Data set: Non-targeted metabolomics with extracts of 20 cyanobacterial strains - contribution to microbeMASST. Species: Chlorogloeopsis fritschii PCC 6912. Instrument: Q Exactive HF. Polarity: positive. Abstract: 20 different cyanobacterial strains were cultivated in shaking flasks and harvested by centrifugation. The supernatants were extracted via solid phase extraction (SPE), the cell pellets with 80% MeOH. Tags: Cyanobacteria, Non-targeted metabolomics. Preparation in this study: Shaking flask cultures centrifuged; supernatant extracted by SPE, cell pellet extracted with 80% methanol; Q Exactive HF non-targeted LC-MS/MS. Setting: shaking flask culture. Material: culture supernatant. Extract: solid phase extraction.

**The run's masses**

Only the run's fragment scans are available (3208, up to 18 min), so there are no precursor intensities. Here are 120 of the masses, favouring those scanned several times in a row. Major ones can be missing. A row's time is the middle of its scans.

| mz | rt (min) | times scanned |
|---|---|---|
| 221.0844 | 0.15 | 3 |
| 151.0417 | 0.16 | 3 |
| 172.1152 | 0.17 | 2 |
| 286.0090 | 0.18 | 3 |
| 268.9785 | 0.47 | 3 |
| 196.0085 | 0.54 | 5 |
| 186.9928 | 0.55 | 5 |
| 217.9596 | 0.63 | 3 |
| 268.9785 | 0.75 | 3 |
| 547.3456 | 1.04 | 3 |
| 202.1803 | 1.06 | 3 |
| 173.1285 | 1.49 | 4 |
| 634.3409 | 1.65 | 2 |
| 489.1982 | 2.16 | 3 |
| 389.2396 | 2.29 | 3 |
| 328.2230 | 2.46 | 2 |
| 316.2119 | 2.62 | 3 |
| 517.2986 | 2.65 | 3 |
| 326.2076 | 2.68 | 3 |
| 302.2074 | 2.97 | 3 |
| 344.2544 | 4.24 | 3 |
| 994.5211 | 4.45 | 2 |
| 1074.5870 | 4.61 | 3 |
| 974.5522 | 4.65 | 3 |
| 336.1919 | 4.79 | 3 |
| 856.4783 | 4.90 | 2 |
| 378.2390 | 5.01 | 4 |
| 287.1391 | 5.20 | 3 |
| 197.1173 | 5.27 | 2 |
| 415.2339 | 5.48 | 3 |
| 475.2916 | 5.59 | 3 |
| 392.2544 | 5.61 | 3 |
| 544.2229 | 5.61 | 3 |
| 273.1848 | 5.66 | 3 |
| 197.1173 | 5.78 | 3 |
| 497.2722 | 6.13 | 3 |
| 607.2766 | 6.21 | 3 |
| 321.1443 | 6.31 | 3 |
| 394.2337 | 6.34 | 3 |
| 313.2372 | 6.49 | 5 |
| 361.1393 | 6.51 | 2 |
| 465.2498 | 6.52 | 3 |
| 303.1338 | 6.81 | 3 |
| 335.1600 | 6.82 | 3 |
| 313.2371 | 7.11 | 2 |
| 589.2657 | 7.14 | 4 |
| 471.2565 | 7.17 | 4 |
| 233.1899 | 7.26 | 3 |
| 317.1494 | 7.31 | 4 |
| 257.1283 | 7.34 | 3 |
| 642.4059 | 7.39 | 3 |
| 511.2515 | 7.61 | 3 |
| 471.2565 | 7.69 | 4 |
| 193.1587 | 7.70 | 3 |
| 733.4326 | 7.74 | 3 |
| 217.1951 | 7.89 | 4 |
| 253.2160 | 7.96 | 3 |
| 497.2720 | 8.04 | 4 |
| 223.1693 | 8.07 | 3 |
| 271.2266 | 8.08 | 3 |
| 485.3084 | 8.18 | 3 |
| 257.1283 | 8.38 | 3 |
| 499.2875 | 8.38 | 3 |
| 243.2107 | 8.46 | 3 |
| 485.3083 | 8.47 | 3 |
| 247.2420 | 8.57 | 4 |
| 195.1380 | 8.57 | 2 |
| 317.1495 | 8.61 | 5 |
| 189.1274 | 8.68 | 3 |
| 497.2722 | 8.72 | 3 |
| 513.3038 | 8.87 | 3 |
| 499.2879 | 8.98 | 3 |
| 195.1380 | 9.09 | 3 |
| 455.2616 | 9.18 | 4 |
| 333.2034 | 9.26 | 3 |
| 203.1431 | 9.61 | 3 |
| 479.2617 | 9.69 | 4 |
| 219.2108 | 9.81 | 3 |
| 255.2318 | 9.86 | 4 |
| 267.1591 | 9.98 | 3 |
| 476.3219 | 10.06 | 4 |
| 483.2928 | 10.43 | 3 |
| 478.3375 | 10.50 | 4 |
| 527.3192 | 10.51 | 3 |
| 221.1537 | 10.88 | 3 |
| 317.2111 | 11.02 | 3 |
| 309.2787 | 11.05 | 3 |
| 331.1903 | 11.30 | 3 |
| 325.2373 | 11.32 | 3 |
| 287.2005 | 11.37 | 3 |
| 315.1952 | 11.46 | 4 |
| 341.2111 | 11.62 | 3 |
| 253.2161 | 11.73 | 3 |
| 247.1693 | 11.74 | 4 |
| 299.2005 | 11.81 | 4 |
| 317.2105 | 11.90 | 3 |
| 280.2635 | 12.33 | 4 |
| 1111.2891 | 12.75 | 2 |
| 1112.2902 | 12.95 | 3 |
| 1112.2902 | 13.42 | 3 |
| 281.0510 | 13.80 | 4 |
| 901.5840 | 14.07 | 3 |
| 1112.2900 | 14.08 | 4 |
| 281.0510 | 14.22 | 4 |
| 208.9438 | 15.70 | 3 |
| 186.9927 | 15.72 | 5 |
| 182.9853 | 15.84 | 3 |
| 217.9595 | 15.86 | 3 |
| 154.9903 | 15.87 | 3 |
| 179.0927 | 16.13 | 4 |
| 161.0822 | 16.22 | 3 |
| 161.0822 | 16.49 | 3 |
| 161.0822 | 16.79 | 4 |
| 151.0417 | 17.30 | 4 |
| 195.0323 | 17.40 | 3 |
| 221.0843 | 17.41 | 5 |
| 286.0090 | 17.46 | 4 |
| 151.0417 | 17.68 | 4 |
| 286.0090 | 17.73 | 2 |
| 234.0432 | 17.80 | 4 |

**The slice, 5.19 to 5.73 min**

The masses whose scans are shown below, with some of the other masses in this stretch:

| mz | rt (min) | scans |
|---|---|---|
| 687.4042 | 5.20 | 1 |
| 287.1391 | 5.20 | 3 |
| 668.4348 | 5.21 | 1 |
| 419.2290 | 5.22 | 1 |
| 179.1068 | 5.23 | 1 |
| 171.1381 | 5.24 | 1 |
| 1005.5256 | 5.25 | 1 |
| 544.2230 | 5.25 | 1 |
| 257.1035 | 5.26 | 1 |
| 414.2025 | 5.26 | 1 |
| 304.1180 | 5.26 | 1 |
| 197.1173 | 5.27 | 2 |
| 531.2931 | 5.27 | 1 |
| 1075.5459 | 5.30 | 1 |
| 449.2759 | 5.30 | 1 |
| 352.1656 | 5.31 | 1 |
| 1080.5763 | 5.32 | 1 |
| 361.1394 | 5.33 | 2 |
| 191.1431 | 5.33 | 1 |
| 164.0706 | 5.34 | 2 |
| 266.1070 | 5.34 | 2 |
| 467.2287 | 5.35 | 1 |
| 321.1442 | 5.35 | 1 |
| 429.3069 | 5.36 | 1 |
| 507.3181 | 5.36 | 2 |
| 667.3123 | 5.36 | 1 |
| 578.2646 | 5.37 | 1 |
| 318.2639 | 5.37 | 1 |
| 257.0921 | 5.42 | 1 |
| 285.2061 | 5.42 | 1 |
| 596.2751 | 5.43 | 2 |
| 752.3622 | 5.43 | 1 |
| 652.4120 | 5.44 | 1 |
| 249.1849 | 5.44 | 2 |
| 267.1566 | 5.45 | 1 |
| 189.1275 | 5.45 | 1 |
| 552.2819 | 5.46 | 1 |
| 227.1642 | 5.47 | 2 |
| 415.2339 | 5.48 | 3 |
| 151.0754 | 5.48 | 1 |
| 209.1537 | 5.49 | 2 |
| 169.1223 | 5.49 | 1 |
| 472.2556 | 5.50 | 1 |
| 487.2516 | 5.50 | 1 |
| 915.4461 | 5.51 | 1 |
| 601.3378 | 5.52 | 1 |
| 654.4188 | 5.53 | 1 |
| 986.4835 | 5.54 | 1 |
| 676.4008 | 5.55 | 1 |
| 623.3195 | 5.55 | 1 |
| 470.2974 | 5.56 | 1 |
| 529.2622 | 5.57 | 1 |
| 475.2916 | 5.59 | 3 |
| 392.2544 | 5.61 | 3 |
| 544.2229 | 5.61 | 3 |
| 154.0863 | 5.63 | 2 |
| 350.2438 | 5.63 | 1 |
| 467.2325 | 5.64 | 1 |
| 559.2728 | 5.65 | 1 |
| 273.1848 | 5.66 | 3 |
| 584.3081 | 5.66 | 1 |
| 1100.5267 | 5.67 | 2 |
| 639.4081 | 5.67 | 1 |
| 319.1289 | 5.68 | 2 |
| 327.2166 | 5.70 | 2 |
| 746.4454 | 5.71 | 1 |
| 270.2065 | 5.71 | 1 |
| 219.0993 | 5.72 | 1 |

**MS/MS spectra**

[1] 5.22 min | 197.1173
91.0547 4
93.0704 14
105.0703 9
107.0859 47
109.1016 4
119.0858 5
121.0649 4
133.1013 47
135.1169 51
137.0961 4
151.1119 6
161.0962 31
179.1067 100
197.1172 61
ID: [M+H]+ of Loliolide (C11H16O3); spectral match. CC1(C)CC(O)CC2(C)OC(=O)C=C12. (Organoheterocyclic compounds > Benzofurans).
Assigned peaks: m/z 197.1172 precursor; m/z 179.1067 C11H15O2+ (loss of H2O); m/z 161.0962 C11H13O+ (loss of 2 H2O); m/z 151.1119 C10H15O+ (loss of CH2O2); m/z 137.0961 C9H13O+ (loss of C2H4O2); m/z 135.1169 C10H15+ (loss of CH2O3); m/z 133.1013 C10H13+ (loss of CH2O2 + H2O); m/z 121.0649 C8H9O+ (loss of C3H8O2); m/z 119.0858 C9H11+ (loss of C2H6O3); m/z 109.1016 C8H13+ (loss of C3H4O3); m/z 107.0859 C8H11+ (loss of C3H6O3); m/z 105.0703 C8H9+ (loss of C3H8O3); m/z 93.0704 C7H9+ (loss of C4H8O3); m/z 91.0547 C7H7+ (loss of C4H10O3)

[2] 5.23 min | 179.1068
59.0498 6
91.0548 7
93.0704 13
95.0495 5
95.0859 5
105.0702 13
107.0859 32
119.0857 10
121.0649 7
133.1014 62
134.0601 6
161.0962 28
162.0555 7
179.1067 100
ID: Elutes with scan 1, and the two masses fit one molecule, C11H16O3, as [M+H]+ there and [M+H-H2O]+ here. So this ion is probably C11H15O2+.
Assigned peaks: m/z 179.1067 precursor; m/z 161.0962 C11H13O+ (loss of H2O); m/z 133.1014 C10H13+ (loss of CH2O2); m/z 121.0649 C8H9O+ (loss of C3H6O); m/z 119.0857 C9H11+ (loss of C2H4O2); m/z 107.0859 C8H11+ (loss of C3H4O2); m/z 105.0702 C8H9+ (loss of C3H6O2); m/z 95.0859 C7H11+ (loss of C4H4O2); m/z 95.0495 C6H7O+ (loss of C5H8O); m/z 93.0704 C7H9+ (loss of C4H6O2); m/z 91.0548 C7H7+ (loss of C4H8O2); m/z 59.0498 C3H7O+ (loss of C8H8O)

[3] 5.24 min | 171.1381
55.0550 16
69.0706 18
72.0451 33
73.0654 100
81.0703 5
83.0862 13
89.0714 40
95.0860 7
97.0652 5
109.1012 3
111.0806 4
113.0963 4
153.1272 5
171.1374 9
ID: Likely formula C10H18O2 ([M+H]+, ion C10H19O2+). (p = 0.92).
Assigned peaks: m/z 171.1374 precursor; m/z 153.1272 C10H17O+ (loss of H2O); m/z 97.0652 C6H9O+ (loss of C4H10O); m/z 95.0860 C7H11+ (loss of C3H8O2); m/z 83.0862 C6H11+ (loss of C4H8O2); m/z 81.0703 C6H9+ (loss of C4H10O2); m/z 73.0654 C4H9O+ (loss of C6H10O); m/z 69.0706 C5H9+ (loss of C5H10O2); m/z 55.0550 C4H7+ (loss of C6H12O2)

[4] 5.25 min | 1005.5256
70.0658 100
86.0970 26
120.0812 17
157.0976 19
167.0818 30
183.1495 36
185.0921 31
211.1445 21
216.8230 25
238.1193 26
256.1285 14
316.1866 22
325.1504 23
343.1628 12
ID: Best ion formula, uncertain: C46H73N10O15+. (p = 0.58).
Assigned peaks: m/z 325.1504 C13H25O9+; m/z 256.1285 C9H16N6O3+•; m/z 238.1193 C11H16N3O3+; m/z 211.1445 C11H19N2O2+; m/z 185.0921 C8H13N2O3+; m/z 183.1495 C10H19N2O+; m/z 167.0818 C8H11N2O2+; m/z 157.0976 C7H13N2O2+; m/z 120.0812 C8H10N+; m/z 86.0970 C5H12N+; m/z 70.0658 C4H8N+
Ranked candidates for C46H72N10O15 [M+H]+: CCC(C)C(N)C(=O)NC(C(=O)NC(CC(=O)O)C(=O)NC(CCC(N)=O)C(=O)NC(C(=O)N1CCCC1C(=O)NC(Cc1ccccc1)C(=O)NC(CO)C(=O)NC(C(=O)O)C(C)C)C(C)C)C(C)O: 0.39; something else: 0.61

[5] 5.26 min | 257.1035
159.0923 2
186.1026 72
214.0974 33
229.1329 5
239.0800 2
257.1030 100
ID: [M+H]+ of C13H12N4O2, probably Lumiflavin, Cc1cc2nc3c(O)nc(=O)nc-3n(C)c2cc1C. (p = 0.81). Likely class: Pteridines and derivatives.
Assigned peaks: m/z 257.1030 precursor; m/z 214.0974 C12H12N3O+ (loss of HNCO); m/z 186.1026 C11H12N3+ (loss of C2HNO2)
Ranked candidates for C13H12N4O2 [M+H]+: Lumiflavin, Cc1cc2nc3c(O)nc(=O)nc-3n(C)c2cc1C: 0.81; something else: 0.19

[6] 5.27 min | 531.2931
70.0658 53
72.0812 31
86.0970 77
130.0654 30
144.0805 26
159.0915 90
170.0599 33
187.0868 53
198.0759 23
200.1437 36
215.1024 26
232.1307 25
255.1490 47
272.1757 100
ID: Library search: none. Formula: undetermined. Low-mass fragments fit 130.0654 C9H8N+, 86.0970 C5H12N+, 72.0812 C4H10N+, 70.0658 C4H8N+. Commonly read as 130.0654 (indole methylene), 86.0970 (leucine or isoleucine immonium), 70.0658 (proline immonium), though other structures fit.

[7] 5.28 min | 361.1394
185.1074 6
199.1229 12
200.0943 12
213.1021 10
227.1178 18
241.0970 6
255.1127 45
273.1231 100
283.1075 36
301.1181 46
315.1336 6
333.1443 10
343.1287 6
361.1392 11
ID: Likely formula C18H20N2O6 ([M+H]+, ion C18H21N2O6+). (p = 0.97).
Assigned peaks: m/z 361.1392 precursor; m/z 283.1075 C16H15N2O3+ (loss of C2H6O3); m/z 273.1231 C15H17N2O3+ (loss of C3H4O3); m/z 255.1127 C15H15N2O2+ (loss of C3H6O4); m/z 241.0970 C14H13N2O2+ (loss of C4H8O4); m/z 227.1178 C14H15N2O+ (loss of C4H6O5); m/z 213.1021 C13H13N2O+ (loss of C5H8O5); m/z 200.0943 C12H12N2O+•; m/z 199.1229 C13H15N2+ (loss of C5H6O6); m/z 185.1074 C12H13N2+ (loss of C6H8O6)
Ranked candidates for C18H20N2O6 [M+H]+: CC1=C(CCC(=O)O)C(=Cc2[nH]c(C=O)c(C)c2CCC(=O)O)NC1=O (in silico): 0.09; Cc1c(-c2[nH]c(C=O)c(CCC(=O)O)c2C)[nH]c(C=O)c1CCC(=O)O (in silico): 0.03; Cc1c(C=O)[nH]c(-c2[nH]c(C=O)c(C)c2CCC(=O)O)c1CCC(=O)O (in silico): 0.03; something else: 0.85

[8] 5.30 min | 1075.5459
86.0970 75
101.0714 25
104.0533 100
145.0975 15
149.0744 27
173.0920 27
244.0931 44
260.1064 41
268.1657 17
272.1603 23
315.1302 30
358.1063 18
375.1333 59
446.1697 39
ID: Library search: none. Formula: undetermined. Low-mass fragments fit 145.0975 C6H13N2O2+, 101.0714 C4H9N2O+, 86.0970 C5H12N+. Commonly read as 86.0970 (leucine or isoleucine immonium), though other structures fit.

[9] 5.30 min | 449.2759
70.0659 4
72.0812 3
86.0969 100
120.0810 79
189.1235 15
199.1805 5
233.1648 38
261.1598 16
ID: Likely formula C23H36N4O5 ([M+H]+, ion C23H37N4O5+). (p = 0.97). Likely class: Polypeptides.
Assigned peaks: m/z 261.1598 C15H21N2O2+ (loss of C8H16N2O3); m/z 233.1648 C14H21N2O+; m/z 199.1805 C11H23N2O+; m/z 189.1235 C8H17N2O3+; m/z 120.0810 C8H10N+; m/z 86.0969 C5H12N+; m/z 70.0659 C4H8N+

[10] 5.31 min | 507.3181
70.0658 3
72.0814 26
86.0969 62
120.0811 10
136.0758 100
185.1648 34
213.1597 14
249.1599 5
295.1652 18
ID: Likely formula C26H42N4O6 ([M+H]+, ion C26H43N4O6+). (p = 1.00). Likely class: Polypeptides.
Assigned peaks: m/z 295.1652 C15H23N2O4+; m/z 249.1599 C14H21N2O2+; m/z 213.1597 C11H21N2O2+; m/z 185.1648 C10H21N2O+; m/z 136.0758 C8H10NO+; m/z 120.0811 C8H10N+; m/z 86.0969 C5H12N+; m/z 72.0814 C4H10N+

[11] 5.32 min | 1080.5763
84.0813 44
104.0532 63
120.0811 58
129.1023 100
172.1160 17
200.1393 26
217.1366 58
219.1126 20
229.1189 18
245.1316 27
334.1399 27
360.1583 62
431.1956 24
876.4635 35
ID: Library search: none. Formula: undetermined. Low-mass fragments fit 129.1023 C6H13N2O+, 120.0811 C8H10N+, 84.0813 C5H10N+. Commonly read as 120.0811 (phenylalanine immonium), 84.0813 (lysine or pipecolate immonium), though other structures fit.

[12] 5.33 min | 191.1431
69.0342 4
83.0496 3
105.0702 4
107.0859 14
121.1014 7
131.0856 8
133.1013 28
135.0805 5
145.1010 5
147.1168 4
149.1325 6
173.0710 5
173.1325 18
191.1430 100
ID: Ion formula C13H19O+; adduct and structure open. (p = 1.00).
Assigned peaks: m/z 191.1430 precursor; m/z 173.1325 C13H17+ (loss of H2O); m/z 149.1325 C11H17+ (loss of C2H2O); m/z 147.1168 C11H15+ (loss of C2H4O); m/z 145.1010 C11H13+ (loss of C2H6O); m/z 135.0805 C9H11O+ (loss of C4H8); m/z 133.1013 C10H13+ (loss of C3H6O); m/z 131.0856 C10H11+ (loss of C3H8O); m/z 121.1014 C9H13+ (loss of C4H6O); m/z 107.0859 C8H11+ (loss of C5H8O); m/z 105.0702 C8H9+ (loss of C5H10O); m/z 83.0496 C5H7O+ (loss of C8H12); m/z 69.0342 C4H5O+ (loss of C9H14)

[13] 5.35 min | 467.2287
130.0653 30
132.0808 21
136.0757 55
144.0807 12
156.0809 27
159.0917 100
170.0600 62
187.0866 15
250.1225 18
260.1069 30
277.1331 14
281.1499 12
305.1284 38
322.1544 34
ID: [M+H]+ of C25H30N4O5; probably CC(C)C(NC(=O)C(Cc1ccc(O)cc1)NC(=O)C(N)Cc1c[nH]c2ccccc12)C(=O)O or a near isomer. (p = 0.82).
Assigned peaks: m/z 305.1284 C19H17N2O2+ (loss of C6H14N2O3); m/z 281.1499 C14H21N2O4+ (loss of C11H10N2O); m/z 260.1069 C18H14NO+; m/z 250.1225 C17H16NO+; m/z 187.0866 C11H11N2O+; m/z 170.0600 C11H8NO+; m/z 159.0917 C10H11N2+; m/z 156.0809 C11H10N+; m/z 144.0807 C10H10N+; m/z 136.0757 C8H10NO+; m/z 132.0808 C9H10N+; m/z 130.0653 C9H8N+

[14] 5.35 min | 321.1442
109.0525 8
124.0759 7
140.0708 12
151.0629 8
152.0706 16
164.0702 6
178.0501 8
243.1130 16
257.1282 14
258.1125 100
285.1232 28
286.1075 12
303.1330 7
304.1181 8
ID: Ion formula C16H21N2O5+; adduct and structure open. (p = 0.99).
Assigned peaks: m/z 304.1181 C16H18NO5+ (loss of NH3); m/z 286.1075 C16H16NO4+ (loss of H2O + NH3); m/z 285.1232 C16H17N2O3+ (loss of 2 H2O); m/z 258.1125 C15H16NO3+ (loss of CH5NO2); m/z 257.1282 C15H17N2O2+ (loss of CH2O2 + H2O); m/z 243.1130 C14H15N2O2+ (loss of C2H6O3); m/z 178.0501 C9H8NO3+ (loss of C7H13NO2); m/z 164.0702 C9H10NO2+ (loss of C7H11NO3); m/z 152.0706 C8H10NO2+ (loss of C8H11NO3); m/z 140.0708 C7H10NO2+ (loss of C9H11NO3); m/z 124.0759 C7H10NO+ (loss of C9H11NO4)

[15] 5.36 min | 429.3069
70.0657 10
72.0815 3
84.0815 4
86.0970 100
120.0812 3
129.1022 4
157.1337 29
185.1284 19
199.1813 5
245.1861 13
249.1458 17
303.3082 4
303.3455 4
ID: Likely formula C21H40N4O5 ([M+H]+, ion C21H41N4O5+). (p = 0.97). Likely class: Polypeptides.
Assigned peaks: m/z 249.1458 C10H21N2O5+ (loss of C11H20N2); m/z 245.1861 C12H25N2O3+ (loss of C9H16N2O2); m/z 199.1813 C11H23N2O+; m/z 185.1284 C9H17N2O2+; m/z 157.1337 C8H17N2O+; m/z 86.0970 C5H12N+; m/z 70.0657 C4H8N+

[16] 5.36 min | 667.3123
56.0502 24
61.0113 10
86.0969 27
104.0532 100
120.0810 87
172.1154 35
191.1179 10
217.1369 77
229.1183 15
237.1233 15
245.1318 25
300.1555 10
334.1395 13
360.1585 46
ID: Likely formula C30H46N6O9S ([M+H]+, ion C30H47N6O9S+). (p = 1.00). Likely class: Polypeptides.
Assigned peaks: m/z 300.1555 C13H22N3O5+; m/z 245.1318 C11H21N2O2S+; m/z 237.1233 C12H17N2O3+; m/z 229.1183 C10H17N2O4+; m/z 217.1369 C10H21N2OS+; m/z 191.1179 C11H15N2O+; m/z 172.1154 C9H18NS+; m/z 120.0810 C8H10N+; m/z 104.0532 C4H10NS+; m/z 86.0969 C5H12N+; m/z 61.0113 C2H5S+; m/z 56.0502 C3H6N+

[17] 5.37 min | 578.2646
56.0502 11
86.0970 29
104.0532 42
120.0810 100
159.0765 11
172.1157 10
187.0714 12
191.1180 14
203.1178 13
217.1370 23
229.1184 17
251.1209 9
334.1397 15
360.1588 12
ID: Ion formula C27H40N5O7S+; adduct and structure open. This ion alone may not settle the call. (p = 0.95).
Assigned peaks: m/z 360.1588 C15H26N3O5S+; m/z 229.1184 C10H17N2O4+; m/z 217.1370 C10H21N2OS+; m/z 203.1178 C12H15N2O+; m/z 191.1180 C11H15N2O+; m/z 187.0714 C7H11N2O4+; m/z 172.1157 C9H18NS+; m/z 159.0765 C6H11N2O3+; m/z 120.0810 C8H10N+; m/z 104.0532 C4H10NS+; m/z 86.0970 C5H12N+; m/z 56.0502 C3H6N+

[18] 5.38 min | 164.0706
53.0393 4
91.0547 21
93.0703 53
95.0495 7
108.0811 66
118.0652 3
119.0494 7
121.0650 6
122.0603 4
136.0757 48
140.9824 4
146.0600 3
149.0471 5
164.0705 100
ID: Likely formula C9H9NO2 ([M+H]+, ion C9H10NO2+). (p = 0.86).
Assigned peaks: m/z 164.0705 precursor; m/z 146.0600 C9H8NO+ (loss of H2O); m/z 136.0757 C8H10NO+ (loss of CO); m/z 122.0603 C7H8NO+ (loss of C2H2O); m/z 121.0650 C8H9O+ (loss of HNCO); m/z 119.0494 C8H7O+ (loss of CH3NO); m/z 118.0652 C8H8N+ (loss of CH2O2); m/z 108.0811 C7H10N+ (loss of C2O2); m/z 95.0495 C6H7O+ (loss of C3H3NO); m/z 93.0703 C7H9+ (loss of C2HNO2); m/z 91.0547 C7H7+ (loss of C2H3NO2); m/z 53.0393 C4H5+ (loss of C5H5NO2)

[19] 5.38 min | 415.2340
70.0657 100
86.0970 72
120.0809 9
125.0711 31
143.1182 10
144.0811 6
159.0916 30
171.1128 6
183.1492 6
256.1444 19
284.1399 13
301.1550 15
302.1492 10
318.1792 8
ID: [M+H]+ of C22H30N4O4; a weak lead is CCC(C)C(NC(=O)C(Cc1c[nH]c2ccccc12)NC(=O)C1CCCN1)C(=O)O or something close to it. (p = 0.52). Likely class: Carboxylic acids and derivatives.
Assigned peaks: m/z 301.1550 C17H21N2O3+ (loss of C5H10N2O); m/z 284.1399 C16H18N3O2+ (loss of C6H13NO2); m/z 256.1444 C15H18N3O+ (loss of C7H13NO3); m/z 183.1492 C10H19N2O+; m/z 171.1128 C8H15N2O2+; m/z 159.0916 C10H11N2+; m/z 144.0811 C10H10N+; m/z 143.1182 C7H15N2O+; m/z 125.0711 C6H9N2O+; m/z 120.0809 C8H10N+; m/z 86.0970 C5H12N+; m/z 70.0657 C4H8N+
Ranked candidates for C22H30N4O4 [M+H]+: CCC(C)C(NC(=O)C(Cc1c[nH]c2ccccc12)NC(=O)C1CCCN1)C(=O)O: 0.24; CC(C)CC(NC(=O)C(Cc1c[nH]c2ccccc12)NC(=O)C1CCCN1)C(=O)O: 0.12; something else: 0.64

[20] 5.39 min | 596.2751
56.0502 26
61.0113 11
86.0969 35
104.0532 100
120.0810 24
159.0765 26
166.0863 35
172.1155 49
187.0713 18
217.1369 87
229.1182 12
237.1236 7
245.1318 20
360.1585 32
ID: Likely formula C27H41N5O8S ([M+H]+, ion C27H42N5O8S+). (p = 0.99). Likely class: Carboxylic acids and derivatives.
Assigned peaks: m/z 360.1585 C20H24O6+•; m/z 245.1318 C11H21N2O2S+; m/z 237.1236 C12H17N2O3+; m/z 229.1182 C10H17N2O4+; m/z 217.1369 C10H21N2OS+; m/z 187.0713 C7H11N2O4+; m/z 172.1155 C9H18NS+; m/z 166.0863 C9H12NO2+; m/z 159.0765 C6H11N2O3+; m/z 120.0810 C8H10N+; m/z 104.0532 C4H10NS+; m/z 86.0969 C5H12N+; m/z 61.0113 C2H5S+; m/z 56.0502 C3H6N+
Ranked candidates for C27H41N5O8S [M+H]+: CSCCC(N)C(=O)NC(CC(C)C)C(=O)NC(CC(=O)O)C(=O)NC(C)C(=O)NC(Cc1ccccc1)C(=O)O (in silico): 0.19; something else: 0.81

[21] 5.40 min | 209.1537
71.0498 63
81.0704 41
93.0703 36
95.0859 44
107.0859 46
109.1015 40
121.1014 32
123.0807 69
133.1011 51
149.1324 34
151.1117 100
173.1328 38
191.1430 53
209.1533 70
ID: Ion formula C13H21O2+; adduct and structure open. (p = 1.00).
Assigned peaks: m/z 209.1533 precursor; m/z 191.1430 C13H19O+ (loss of H2O); m/z 173.1328 C13H17+ (loss of 2 H2O); m/z 151.1117 C10H15O+ (loss of C3H6O); m/z 149.1324 C11H17+ (loss of C2H4O2); m/z 133.1011 C10H13+ (loss of C3H8O2); m/z 123.0807 C8H11O+ (loss of C5H10O); m/z 121.1014 C9H13+ (loss of C4H8O2); m/z 109.1015 C8H13+ (loss of C5H8O2); m/z 107.0859 C8H11+ (loss of C5H10O2); m/z 95.0859 C7H11+ (loss of C6H10O2); m/z 93.0703 C7H9+ (loss of C6H12O2); m/z 81.0704 C6H9+ (loss of C7H12O2); m/z 71.0498 C4H7O+ (loss of C9H14O)

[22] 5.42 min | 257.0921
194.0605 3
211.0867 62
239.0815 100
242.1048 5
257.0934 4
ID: Likely formula C14H12N2O3 ([M+H]+, ion C14H13N2O3+). (p = 0.93). Likely class: Benzene and substituted derivatives.
Assigned peaks: m/z 257.0934 precursor; m/z 239.0815 C14H11N2O2+ (loss of H2O); m/z 211.0867 C13H11N2O+ (loss of CH2O2)

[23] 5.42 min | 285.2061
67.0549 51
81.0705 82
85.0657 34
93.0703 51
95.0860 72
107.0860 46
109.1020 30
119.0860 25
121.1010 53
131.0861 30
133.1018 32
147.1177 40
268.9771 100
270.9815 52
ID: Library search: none. Formula: undetermined. Low-mass fragments fit 107.0860 C8H11+, 95.0860 C7H11+, 93.0703 C7H9+, 81.0705 C6H9+, 67.0549 C5H7+.

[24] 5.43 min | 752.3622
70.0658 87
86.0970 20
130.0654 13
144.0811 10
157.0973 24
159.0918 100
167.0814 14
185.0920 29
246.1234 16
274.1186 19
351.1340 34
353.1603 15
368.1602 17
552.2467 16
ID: Best ion formula, uncertain: C37H50N7O10+. (p = 0.53).
Assigned peaks: m/z 552.2467 C28H34N5O7+; m/z 368.1602 C18H20N6O3+•; m/z 353.1603 C18H25O7+; m/z 351.1340 C20H19N2O4+; m/z 274.1186 C14H16N3O3+; m/z 185.0920 C8H13N2O3+; m/z 167.0814 C8H11N2O2+; m/z 159.0918 C10H11N2+; m/z 157.0973 C7H13N2O2+; m/z 144.0811 C10H10N+; m/z 130.0654 C9H8N+; m/z 86.0970 C5H12N+; m/z 70.0658 C4H8N+

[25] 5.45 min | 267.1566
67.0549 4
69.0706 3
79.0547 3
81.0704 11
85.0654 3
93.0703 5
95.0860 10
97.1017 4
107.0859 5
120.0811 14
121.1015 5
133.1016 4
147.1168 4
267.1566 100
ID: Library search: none. Formula: undetermined. Low-mass fragments fit 120.0811 C8H10N+, 97.1017 C7H13+, 95.0860 C7H11+, 85.0654 C5H9O+, 81.0704 C6H9+. Commonly read as 120.0811 (phenylalanine immonium), though other structures fit.

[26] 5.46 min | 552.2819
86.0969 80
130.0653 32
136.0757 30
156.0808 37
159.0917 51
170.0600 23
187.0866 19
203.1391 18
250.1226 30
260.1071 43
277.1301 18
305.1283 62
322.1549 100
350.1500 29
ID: Best ion formula, uncertain: C29H38N5O6+. (p = 0.63). Likely class: Polypeptides.
Assigned peaks: m/z 350.1500 C20H20N3O3+; m/z 305.1283 C17H15N5O+•; m/z 277.1301 C13H17N4O3+; m/z 260.1071 C18H14NO+; m/z 250.1226 C17H16NO+; m/z 203.1391 C9H19N2O3+; m/z 187.0866 C11H11N2O+; m/z 170.0600 C11H8NO+; m/z 159.0917 C10H11N2+; m/z 156.0808 C11H10N+; m/z 136.0757 C8H10NO+; m/z 130.0653 C9H8N+; m/z 86.0969 C5H12N+

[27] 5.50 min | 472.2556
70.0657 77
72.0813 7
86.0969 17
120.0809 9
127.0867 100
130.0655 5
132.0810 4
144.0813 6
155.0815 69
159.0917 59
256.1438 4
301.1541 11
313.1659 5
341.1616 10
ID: [M+H]+ of C24H33N5O5; a weak lead is CC(C)CC(NC(=O)C(Cc1c[nH]c2ccccc12)NC(=O)C1CCCN1C(=O)CN)C(=O)O or something close to it. (p = 0.52). Likely class: Polypeptides.
Assigned peaks: m/z 341.1616 C18H21N4O3+ (loss of C6H13NO2); m/z 313.1659 C17H21N4O2+ (loss of C7H13NO3); m/z 301.1541 C15H19N5O2+•; m/z 159.0917 C10H11N2+; m/z 155.0815 C7H11N2O2+; m/z 144.0813 C10H10N+; m/z 132.0810 C9H10N+; m/z 130.0655 C9H8N+; m/z 127.0867 C6H11N2O+; m/z 120.0809 C8H10N+; m/z 86.0969 C5H12N+; m/z 72.0813 C4H10N+; m/z 70.0657 C4H8N+
Ranked candidates for C24H33N5O5 [M+H]+: CC(C)CC(NC(=O)C(Cc1c[nH]c2ccccc12)NC(=O)C1CCCN1C(=O)CN)C(=O)O: 0.06; CCC(C)C(NC(=O)C(Cc1c[nH]c2ccccc12)NC(=O)C1CCCN1C(=O)CN)C(=O)O (in silico): 0.04; something else: 0.90

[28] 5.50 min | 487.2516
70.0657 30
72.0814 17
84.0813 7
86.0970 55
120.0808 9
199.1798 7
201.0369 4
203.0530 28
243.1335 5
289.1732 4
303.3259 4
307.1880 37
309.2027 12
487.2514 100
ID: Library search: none. Formula: undetermined. Neutral losses: C6H12O6 to 307.1880. Low-mass fragments fit 120.0808 C8H10N+, 86.0970 C5H12N+, 84.0813 C5H10N+, 72.0814 C4H10N+, 70.0657 C4H8N+. Commonly read as 120.0808 (phenylalanine immonium), 86.0970 (leucine or isoleucine immonium), 70.0657 (proline immonium), though other structures fit.

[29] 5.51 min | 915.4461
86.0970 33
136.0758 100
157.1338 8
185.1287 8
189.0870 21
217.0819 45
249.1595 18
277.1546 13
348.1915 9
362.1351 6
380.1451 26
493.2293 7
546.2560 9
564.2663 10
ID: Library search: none. Formula: undetermined. Low-mass fragments fit 157.1338 C8H17N2O+, 136.0758 C8H10NO+, 86.0970 C5H12N+. Commonly read as 136.0758 (tyrosine immonium), 86.0970 (leucine or isoleucine immonium), though other structures fit.

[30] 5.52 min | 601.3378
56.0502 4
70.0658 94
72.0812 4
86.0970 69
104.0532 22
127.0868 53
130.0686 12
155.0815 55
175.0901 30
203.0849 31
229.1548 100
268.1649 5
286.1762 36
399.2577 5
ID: Best ion formula, uncertain: C27H49N6O7S+. (p = 0.58).
Assigned peaks: m/z 286.1762 C13H24N3O4+; m/z 229.1548 C11H21N2O3+; m/z 203.0849 C8H15N2O2S+; m/z 175.0901 C7H15N2OS+; m/z 155.0815 C7H11N2O2+; m/z 130.0686 C6H12NS+; m/z 127.0868 C6H11N2O+; m/z 104.0532 C4H10NS+; m/z 86.0970 C5H12N+; m/z 72.0812 C4H10N+; m/z 70.0658 C4H8N+; m/z 56.0502 C3H6N+

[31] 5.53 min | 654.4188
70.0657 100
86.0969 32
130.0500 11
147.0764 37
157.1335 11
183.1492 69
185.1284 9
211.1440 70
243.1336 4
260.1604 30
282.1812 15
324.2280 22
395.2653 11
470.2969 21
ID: Best ion formula, uncertain: C31H56N7O8+. (p = 0.53).
Assigned peaks: m/z 324.2280 C15H28N6O2+•; m/z 282.1812 C14H24N3O3+; m/z 260.1604 C11H22N3O4+; m/z 211.1440 C11H19N2O2+; m/z 185.1284 C9H17N2O2+; m/z 183.1492 C10H19N2O+; m/z 157.1335 C8H17N2O+; m/z 147.0764 C5H11N2O3+; m/z 130.0500 C5H8NO3+; m/z 86.0969 C5H12N+; m/z 70.0657 C4H8N+

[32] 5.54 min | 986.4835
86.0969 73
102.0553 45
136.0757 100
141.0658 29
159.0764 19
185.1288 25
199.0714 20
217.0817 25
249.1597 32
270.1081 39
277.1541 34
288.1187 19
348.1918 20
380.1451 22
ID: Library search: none. Formula: undetermined. Low-mass fragments fit 159.0764 C6H11N2O3+, 141.0658 C6H9N2O2+, 136.0757 C8H10NO+, 102.0553 C4H8NO2+, 86.0969 C5H12N+. Commonly read as 136.0757 (tyrosine immonium), 86.0969 (leucine or isoleucine immonium), though other structures fit.

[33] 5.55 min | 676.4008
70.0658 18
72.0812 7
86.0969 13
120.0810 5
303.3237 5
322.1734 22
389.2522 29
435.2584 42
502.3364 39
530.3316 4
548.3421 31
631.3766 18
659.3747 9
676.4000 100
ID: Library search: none. Formula: undetermined. Low-mass fragments fit 120.0810 C8H10N+, 86.0969 C5H12N+, 72.0812 C4H10N+, 70.0658 C4H8N+. Commonly read as 86.0969 (leucine or isoleucine immonium), 70.0658 (proline immonium), though other structures fit.

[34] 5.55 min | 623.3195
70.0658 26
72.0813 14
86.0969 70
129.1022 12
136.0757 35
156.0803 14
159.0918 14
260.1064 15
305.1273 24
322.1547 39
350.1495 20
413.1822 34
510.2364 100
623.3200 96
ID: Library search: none. Formula: undetermined. Low-mass fragments fit 159.0918 C10H11N2+, 136.0757 C8H10NO+, 129.1022 C6H13N2O+, 86.0969 C5H12N+, 72.0813 C4H10N+, 70.0658 C4H8N+. Commonly read as 136.0757 (tyrosine immonium), 86.0969 (leucine or isoleucine immonium), 70.0658 (proline immonium), though other structures fit.

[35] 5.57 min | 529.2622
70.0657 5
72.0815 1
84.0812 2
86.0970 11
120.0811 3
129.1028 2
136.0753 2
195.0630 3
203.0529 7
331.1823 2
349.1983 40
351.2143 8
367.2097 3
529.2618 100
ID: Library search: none. Formula: undetermined. Low-mass fragments fit 120.0811 C8H10N+, 86.0970 C5H12N+, 70.0657 C4H8N+. Commonly read as 86.0970 (leucine or isoleucine immonium), though other structures fit.

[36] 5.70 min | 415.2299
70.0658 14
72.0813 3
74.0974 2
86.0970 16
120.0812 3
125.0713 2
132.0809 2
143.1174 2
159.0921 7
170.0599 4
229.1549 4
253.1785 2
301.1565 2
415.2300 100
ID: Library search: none. Formula: undetermined. Neutral losses: C6H10O5 to 253.1785. Low-mass fragments fit 159.0921 C10H11N2+, 132.0809 C9H10N+, 125.0713 C6H9N2O+, 120.0812 C8H10N+, 86.0970 C5H12N+, 72.0813 C4H10N+. Commonly read as 159.0921 (tryptophan immonium), 120.0812 (phenylalanine immonium), 86.0970 (leucine or isoleucine immonium), though other structures fit.

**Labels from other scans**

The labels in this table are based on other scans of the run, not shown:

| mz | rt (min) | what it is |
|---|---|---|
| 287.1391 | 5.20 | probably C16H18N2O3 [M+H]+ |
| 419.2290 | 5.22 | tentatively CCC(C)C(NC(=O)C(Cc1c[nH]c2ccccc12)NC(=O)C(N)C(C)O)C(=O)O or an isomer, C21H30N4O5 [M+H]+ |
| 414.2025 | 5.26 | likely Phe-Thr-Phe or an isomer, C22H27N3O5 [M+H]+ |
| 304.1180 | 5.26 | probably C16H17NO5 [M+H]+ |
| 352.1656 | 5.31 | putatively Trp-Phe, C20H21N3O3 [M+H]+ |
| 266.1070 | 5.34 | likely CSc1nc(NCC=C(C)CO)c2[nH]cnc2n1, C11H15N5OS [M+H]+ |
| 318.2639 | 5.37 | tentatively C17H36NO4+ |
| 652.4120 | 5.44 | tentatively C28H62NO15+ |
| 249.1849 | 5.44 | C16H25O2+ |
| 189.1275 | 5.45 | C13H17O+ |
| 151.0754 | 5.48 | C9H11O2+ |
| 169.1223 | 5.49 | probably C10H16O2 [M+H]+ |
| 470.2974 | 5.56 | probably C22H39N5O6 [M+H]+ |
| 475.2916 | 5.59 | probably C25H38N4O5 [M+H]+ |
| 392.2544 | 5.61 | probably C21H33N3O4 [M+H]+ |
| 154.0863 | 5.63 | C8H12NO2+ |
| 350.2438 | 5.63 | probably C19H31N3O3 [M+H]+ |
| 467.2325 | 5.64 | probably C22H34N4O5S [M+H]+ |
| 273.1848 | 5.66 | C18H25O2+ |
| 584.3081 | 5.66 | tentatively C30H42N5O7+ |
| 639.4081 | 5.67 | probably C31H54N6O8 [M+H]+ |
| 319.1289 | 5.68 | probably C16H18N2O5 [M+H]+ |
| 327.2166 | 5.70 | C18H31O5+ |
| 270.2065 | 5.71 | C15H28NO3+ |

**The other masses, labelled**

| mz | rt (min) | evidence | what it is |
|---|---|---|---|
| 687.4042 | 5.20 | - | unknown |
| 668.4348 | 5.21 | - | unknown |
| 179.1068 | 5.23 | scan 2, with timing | probably [M+H-H2O]+ of the molecule that gives 197.1173 (putatively Loliolide) |
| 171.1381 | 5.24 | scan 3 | probably C10H18O2 [M+H]+ |
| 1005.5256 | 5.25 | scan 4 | tentatively C46H73N10O15+ |
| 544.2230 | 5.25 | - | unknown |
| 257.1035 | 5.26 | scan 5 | likely Lumiflavin, C13H12N4O2 [M+H]+ |
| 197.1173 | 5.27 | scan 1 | putatively Loliolide, C11H16O3 [M+H]+ |
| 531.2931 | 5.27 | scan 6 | unknown |
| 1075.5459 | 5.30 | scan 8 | unknown |
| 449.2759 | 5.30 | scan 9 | probably C23H36N4O5 [M+H]+ |
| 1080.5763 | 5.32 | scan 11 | unknown |
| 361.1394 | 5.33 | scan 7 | probably C18H20N2O6 [M+H]+ |
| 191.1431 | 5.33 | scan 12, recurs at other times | C13H19O+ (perhaps background, or a peak's tail) |
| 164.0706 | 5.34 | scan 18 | probably C9H9NO2 [M+H]+ |
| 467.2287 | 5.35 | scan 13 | likely CC(C)C(NC(=O)C(Cc1ccc(O)cc1)NC(=O)C(N)Cc1c[nH]c2ccccc12)C(=O)O or an isomer, C25H30N4O5 [M+H]+ |
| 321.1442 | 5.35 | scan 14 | C16H21N2O5+ |
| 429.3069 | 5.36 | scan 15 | probably C21H40N4O5 [M+H]+ |
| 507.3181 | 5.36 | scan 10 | probably C26H42N4O6 [M+H]+ |
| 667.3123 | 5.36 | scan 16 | probably C30H46N6O9S [M+H]+ |
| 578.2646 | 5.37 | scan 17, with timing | probably [M+H-H2O]+ of the molecule that gives 596.2751 (C27H41N5O8S) |
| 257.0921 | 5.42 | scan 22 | probably C14H12N2O3 [M+H]+ |
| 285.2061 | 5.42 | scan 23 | unknown |
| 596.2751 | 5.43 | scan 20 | probably C27H41N5O8S [M+H]+ |
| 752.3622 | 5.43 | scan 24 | tentatively C37H50N7O10+ |
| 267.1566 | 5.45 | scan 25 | unknown |
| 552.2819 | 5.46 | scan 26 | tentatively C29H38N5O6+ |
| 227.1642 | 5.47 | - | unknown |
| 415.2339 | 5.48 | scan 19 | tentatively CCC(C)C(NC(=O)C(Cc1c[nH]c2ccccc12)NC(=O)C1CCCN1)C(=O)O or an isomer, C22H30N4O4 [M+H]+ |
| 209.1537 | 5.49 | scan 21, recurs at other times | C13H21O2+ (perhaps background, or a peak's tail) |
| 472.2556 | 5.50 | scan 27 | tentatively CC(C)CC(NC(=O)C(Cc1c[nH]c2ccccc12)NC(=O)C1CCCN1C(=O)CN)C(=O)O or an isomer, C24H33N5O5 [M+H]+ |
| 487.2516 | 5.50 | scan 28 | unknown |
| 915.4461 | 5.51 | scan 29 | unknown |
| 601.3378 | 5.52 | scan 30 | tentatively C27H49N6O7S+ |
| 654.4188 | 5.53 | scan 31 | tentatively C31H56N7O8+ |
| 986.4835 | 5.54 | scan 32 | unknown |
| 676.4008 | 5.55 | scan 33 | unknown |
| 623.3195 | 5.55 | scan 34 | unknown |
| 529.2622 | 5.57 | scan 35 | unknown |
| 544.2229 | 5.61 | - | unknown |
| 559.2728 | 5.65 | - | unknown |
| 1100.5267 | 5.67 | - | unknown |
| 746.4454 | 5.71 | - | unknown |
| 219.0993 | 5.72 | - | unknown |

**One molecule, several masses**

- At 5.27 min, 2 masses probably come from one molecule, putatively Loliolide (C11H16O3): 197.1173 [M+H]+ and 179.1068 [M+H-H2O]+.
- At 5.43 min, 2 masses probably come from one molecule, C27H41N5O8S: 596.2751 [M+H]+ and 578.2646 [M+H-H2O]+.